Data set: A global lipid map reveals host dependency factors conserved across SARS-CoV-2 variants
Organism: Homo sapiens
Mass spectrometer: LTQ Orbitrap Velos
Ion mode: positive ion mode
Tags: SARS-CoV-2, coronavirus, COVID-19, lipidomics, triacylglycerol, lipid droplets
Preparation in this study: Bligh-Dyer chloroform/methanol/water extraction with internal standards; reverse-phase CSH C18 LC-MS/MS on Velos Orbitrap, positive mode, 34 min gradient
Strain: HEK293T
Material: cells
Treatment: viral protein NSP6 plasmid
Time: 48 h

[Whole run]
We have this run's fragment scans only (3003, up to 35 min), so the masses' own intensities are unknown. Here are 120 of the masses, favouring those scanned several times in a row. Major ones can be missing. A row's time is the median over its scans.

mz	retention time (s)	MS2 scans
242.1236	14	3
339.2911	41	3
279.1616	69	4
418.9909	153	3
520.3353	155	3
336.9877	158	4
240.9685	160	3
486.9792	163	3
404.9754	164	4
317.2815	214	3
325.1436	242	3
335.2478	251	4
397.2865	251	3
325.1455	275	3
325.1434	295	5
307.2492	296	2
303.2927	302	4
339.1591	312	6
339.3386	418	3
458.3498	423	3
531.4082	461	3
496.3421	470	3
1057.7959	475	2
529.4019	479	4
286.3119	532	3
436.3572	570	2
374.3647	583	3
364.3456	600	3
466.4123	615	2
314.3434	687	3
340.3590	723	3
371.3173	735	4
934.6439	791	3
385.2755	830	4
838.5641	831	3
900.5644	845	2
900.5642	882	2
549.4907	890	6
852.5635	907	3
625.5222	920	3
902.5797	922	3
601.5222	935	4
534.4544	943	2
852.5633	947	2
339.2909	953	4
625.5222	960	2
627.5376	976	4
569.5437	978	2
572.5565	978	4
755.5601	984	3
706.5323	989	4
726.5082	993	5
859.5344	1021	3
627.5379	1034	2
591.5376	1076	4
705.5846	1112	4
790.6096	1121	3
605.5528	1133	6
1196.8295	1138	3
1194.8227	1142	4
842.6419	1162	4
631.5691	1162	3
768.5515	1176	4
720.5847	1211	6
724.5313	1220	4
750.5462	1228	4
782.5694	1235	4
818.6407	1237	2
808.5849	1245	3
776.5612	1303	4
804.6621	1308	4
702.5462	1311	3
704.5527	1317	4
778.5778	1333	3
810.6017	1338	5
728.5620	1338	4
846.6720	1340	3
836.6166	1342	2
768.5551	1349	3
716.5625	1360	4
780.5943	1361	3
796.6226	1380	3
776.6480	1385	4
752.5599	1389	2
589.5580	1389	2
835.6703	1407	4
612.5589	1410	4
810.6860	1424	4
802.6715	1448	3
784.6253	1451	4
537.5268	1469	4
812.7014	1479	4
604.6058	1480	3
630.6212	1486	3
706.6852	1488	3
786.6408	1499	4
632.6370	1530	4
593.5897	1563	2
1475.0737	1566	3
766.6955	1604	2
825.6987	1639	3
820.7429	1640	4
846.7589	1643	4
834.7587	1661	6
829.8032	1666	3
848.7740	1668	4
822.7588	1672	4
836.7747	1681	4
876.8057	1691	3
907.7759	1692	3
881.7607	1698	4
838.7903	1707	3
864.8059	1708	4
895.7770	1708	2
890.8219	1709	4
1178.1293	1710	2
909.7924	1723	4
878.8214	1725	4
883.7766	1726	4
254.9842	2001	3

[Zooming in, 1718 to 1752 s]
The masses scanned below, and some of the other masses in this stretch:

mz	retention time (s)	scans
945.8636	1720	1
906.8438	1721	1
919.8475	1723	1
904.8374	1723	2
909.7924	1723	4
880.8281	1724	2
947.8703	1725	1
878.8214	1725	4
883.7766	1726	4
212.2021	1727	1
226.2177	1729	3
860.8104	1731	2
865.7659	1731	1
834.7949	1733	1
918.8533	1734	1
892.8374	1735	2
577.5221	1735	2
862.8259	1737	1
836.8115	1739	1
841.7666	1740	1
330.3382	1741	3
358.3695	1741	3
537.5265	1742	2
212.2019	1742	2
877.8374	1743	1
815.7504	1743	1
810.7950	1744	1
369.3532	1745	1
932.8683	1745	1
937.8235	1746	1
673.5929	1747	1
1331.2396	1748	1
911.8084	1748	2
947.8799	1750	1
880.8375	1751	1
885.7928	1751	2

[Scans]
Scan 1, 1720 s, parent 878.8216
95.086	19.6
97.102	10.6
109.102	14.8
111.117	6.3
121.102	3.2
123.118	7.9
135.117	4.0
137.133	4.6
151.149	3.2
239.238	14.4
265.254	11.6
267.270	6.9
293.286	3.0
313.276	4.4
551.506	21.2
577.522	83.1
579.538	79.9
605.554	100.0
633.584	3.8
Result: Level 3: TG 52:1 | C55H104O6 | [M+NH4]+.
Peaks:
  95.086 = C7H11+
  97.102 = C7H13+
  109.102 = C8H13+
  111.117 = C8H15+
  123.118 = C9H15+
  137.133 = C10H17+
  239.238 = C16H31O+
  265.254 = C18H33O+
  267.270 = C18H35O+
  313.276 = C19H37O3+
  551.506 = C35H67O4+
  577.522 = C37H69O4+
  579.538 = C37H71O4+
  605.554 = C39H73O4+

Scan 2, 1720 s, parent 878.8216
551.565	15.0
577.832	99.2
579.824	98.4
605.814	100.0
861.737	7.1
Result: Tentative composition C55H108NO6+. This scan alone may not settle the call.

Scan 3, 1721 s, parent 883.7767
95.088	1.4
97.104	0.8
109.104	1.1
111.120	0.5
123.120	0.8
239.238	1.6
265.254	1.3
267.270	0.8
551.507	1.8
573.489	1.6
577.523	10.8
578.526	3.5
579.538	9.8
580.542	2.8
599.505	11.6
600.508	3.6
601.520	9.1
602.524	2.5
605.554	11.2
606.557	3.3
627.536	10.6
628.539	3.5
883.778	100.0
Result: Elutes with scan 1, and together they fit one molecule, C55H104O6, as [M+NH4]+ there and [M+Na]+ here. That would make the ion C55H104NaO6+.
Peaks:
  239.238 = C16H31O+
  265.254 = C18H33O+
  267.270 = C18H35O+
  551.507 = C35H67O4+
  577.523 = C37H69O4+
  579.538 = C37H71O4+
  599.505 = C37H68NaO4+
  605.554 = C39H73O4+
  627.536 = C39H72NaO4+
  883.778 = C55H104NaO6+ precursor

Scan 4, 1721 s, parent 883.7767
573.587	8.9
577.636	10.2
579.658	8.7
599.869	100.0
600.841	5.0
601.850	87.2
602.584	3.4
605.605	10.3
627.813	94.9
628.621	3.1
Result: Elutes with scan 1, and the two masses fit one molecule, C55H104O6, as [M+NH4]+ there and [M+Na]+ here. The ion is then C55H104NaO6+.

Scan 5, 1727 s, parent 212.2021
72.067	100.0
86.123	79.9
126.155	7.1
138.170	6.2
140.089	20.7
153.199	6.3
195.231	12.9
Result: Tentative composition C13H26NO+. This scan alone may not settle the call. Much of the strong signal is not assigned to this ion.

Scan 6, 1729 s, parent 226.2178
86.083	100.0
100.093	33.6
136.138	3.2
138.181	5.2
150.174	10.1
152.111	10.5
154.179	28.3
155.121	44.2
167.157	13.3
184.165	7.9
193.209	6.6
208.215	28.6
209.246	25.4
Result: Tentative composition C14H28NO+. This scan alone may not settle the call. Much of the strong signal is not assigned to this ion.

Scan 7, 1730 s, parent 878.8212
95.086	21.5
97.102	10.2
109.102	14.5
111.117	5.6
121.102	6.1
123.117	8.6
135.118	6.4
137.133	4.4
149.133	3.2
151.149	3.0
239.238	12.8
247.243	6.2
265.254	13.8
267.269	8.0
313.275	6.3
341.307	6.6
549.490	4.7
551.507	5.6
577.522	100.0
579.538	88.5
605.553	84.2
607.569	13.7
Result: Level 3: TG 52:1 | C55H104O6 | [M+NH4]+.
Peaks:
  95.086 = C7H11+
  97.102 = C7H13+
  109.102 = C8H13+
  111.117 = C8H15+
  121.102 = C9H13+
  123.117 = C9H15+
  135.118 = C10H15+
  137.133 = C10H17+
  239.238 = C16H31O+
  247.243 = C18H31+
  265.254 = C18H33O+
  267.269 = C18H35O+
  313.275 = C19H37O3+
  341.307 = C21H41O3+
  549.490 = C35H65O4+
  551.507 = C35H67O4+
  577.522 = C37H69O4+
  579.538 = C37H71O4+
  605.553 = C39H73O4+
  607.569 = C39H75O4+

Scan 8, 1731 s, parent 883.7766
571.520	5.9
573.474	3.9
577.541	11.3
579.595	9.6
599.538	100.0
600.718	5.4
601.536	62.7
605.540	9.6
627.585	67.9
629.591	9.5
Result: Comes out with scan 1, and the two masses fit one molecule, C55H104O6, as [M+NH4]+ there and [M+Na]+ here. That would make the ion C55H104NaO6+.

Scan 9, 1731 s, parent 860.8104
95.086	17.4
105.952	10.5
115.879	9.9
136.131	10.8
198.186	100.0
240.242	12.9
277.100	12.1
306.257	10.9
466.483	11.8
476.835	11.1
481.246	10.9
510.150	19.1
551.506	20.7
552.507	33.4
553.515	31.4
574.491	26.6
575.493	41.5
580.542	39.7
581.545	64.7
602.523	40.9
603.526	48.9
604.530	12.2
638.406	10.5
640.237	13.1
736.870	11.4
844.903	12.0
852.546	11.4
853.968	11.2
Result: Tentative composition C55H106NO5+.

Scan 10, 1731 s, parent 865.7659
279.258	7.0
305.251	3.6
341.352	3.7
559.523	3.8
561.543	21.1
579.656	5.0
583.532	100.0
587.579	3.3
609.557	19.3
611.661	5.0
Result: Tentative composition C55H102NaO5+. Another ion of the same compound would help confirm this. Confidence 0.77.
Peaks:
  583.532 = C36H71O5+

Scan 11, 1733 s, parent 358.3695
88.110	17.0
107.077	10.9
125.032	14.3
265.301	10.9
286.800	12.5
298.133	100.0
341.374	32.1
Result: Tentative composition C22H48NO2+.

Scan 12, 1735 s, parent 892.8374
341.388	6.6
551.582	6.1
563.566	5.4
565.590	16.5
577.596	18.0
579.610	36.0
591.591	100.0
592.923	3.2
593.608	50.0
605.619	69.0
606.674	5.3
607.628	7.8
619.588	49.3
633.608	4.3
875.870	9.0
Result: Ion formula C56H110NO6+; adduct and structure open. This scan alone may not settle the call.

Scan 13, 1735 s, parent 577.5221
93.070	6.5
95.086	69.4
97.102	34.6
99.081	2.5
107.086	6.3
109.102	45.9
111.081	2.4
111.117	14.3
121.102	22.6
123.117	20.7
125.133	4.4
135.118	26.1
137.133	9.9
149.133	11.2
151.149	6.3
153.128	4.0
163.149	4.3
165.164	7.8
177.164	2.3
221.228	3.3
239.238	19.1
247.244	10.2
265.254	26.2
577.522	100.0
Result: Ion formula C37H69O4+; adduct and structure open. Confidence 1.00. Class: Glycerolipids.
Peaks:
  93.070 = C7H9+
  95.086 = C7H11+
  97.102 = C7H13+
  107.086 = C8H11+
  109.102 = C8H13+
  111.117 = C8H15+
  121.102 = C9H13+
  123.117 = C9H15+
  125.133 = C9H17+
  135.118 = C10H15+
  137.133 = C10H17+
  149.133 = C11H17+
  151.149 = C11H19+
  153.128 = C10H17O+
  163.149 = C12H19+
  165.164 = C12H21+
  221.228 = C16H29+
  239.238 = C16H31O+
  247.244 = C18H31+
  265.254 = C18H33O+
  577.522 = C37H69O4+ precursor

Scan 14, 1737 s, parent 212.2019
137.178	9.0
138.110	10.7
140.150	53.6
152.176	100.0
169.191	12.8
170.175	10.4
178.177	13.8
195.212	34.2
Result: Tentative composition C13H26NO+. Much of the strong signal is not assigned to this ion.

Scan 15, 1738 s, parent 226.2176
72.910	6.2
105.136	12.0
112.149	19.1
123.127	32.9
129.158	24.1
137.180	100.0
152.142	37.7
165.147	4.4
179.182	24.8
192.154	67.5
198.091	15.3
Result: Tentative composition C14H28NO+. This scan alone may not settle the call. Much of the strong signal is not assigned to this ion.

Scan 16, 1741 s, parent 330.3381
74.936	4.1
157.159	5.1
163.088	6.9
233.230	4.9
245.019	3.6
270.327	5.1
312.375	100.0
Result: Ion formula C20H44NO2+; adduct and structure open. Much of the strong signal is not assigned to this ion.

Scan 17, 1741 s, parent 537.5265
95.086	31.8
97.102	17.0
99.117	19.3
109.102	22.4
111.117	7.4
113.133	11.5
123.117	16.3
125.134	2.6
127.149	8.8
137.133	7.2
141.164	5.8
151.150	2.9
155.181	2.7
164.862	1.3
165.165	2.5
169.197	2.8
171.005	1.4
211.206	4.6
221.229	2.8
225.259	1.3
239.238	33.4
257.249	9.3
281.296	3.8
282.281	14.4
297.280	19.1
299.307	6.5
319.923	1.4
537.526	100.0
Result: Candidate ion formulas, none certain: C35H69O3+ 0.81. The first would be C35H68O3 as [M+H]+. If C35H69O3+: fragment formulas: 297.280 C19H37O2+, 257.249 C16H33O2+, 239.238 C16H31O+, 225.259 C16H33+, 221.229 C16H29+, 211.206 C14H27O+, 169.197 C12H25+, 165.165 C12H21+, 155.181 C11H23+, 151.150 C11H19+, 141.164 C10H21+, 137.133 C10H17+, 127.149 C9H19+, 125.134 C9H17+, 123.117 C9H15+, 113.133 C8H17+, 111.117 C8H15+, 109.102 C8H13+, 99.117 C7H15+, 97.102 C7H13+, 95.086 C7H11+.

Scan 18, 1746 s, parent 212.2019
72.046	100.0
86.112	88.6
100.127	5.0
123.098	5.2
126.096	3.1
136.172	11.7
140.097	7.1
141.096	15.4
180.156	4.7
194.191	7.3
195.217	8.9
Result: Ion C13H26NO+, likely [M+H]+ of C13H25NO; structure open. Much of the strong signal is not assigned to this ion.

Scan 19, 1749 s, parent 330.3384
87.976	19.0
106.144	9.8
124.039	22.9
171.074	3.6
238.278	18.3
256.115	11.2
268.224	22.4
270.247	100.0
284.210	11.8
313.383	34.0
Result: Tentative composition C20H44NO2+. Much of the strong signal is not assigned to this ion.

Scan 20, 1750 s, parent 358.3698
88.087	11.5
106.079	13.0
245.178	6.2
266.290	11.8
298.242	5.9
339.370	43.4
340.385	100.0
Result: Tentative composition C22H48NO2+. This scan alone may not settle the call.

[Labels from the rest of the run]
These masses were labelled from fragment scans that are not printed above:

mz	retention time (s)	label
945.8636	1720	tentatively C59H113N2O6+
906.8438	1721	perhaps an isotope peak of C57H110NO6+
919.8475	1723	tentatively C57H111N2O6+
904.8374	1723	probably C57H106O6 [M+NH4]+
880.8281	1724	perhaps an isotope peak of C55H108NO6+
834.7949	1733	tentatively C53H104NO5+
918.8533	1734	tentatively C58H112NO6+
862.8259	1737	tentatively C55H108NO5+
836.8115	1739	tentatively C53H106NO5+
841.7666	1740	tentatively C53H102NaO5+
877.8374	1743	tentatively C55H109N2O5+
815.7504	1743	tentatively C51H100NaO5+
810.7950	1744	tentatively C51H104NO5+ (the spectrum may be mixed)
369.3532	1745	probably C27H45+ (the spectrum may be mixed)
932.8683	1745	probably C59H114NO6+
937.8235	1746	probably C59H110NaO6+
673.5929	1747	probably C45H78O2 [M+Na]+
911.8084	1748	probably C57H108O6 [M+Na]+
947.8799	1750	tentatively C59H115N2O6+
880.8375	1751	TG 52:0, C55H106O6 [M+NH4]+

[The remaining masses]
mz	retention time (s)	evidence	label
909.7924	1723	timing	probably [M+Na]+ of the molecule that gives 904.8374 (C57H106O6)
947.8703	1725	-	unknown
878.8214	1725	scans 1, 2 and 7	TG 52:1, C55H104O6 [M+NH4]+
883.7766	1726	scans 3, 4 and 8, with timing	probably [M+Na]+ of the molecule that gives 878.8214 (TG 52:1)
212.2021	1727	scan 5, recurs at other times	tentatively C13H26NO+ (the spectrum may be mixed) (perhaps background, or a peak's tail)
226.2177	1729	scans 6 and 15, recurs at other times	tentatively C14H28NO+ (the spectrum may be mixed) (perhaps background, or a peak's tail)
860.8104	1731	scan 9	tentatively C55H106NO5+
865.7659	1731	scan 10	tentatively C55H102NaO5+
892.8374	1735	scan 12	probably C56H110NO6+
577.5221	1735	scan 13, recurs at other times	C37H69O4+ (perhaps background, or a peak's tail)
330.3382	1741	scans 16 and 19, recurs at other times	probably C20H44NO2+ (the spectrum may be mixed) (perhaps background, or a peak's tail)
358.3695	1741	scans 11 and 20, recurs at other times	tentatively C22H48NO2+ (perhaps background, or a peak's tail)
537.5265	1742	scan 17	unknown
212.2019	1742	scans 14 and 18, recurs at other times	probably C13H25NO [M+H]+ (the spectrum may be mixed) (perhaps background, or a peak's tail)
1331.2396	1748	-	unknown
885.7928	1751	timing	probably [M+Na]+ of the molecule that gives 880.8375 (TG 52:0)

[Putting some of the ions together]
- At 1723 s, 2 masses probably come from one molecule, C57H106O6: 904.8374 [M+NH4]+ and 909.7924 [M+Na]+.
- At 1725 s, 2 masses probably come from one molecule, TG 52:1 (C55H104O6): 878.8214 [M+NH4]+ and 883.7766 [M+Na]+.
- At 1751 s, 2 masses probably come from one molecule, TG 52:0 (C55H106O6): 880.8375 [M+NH4]+ and 885.7928 [M+Na]+.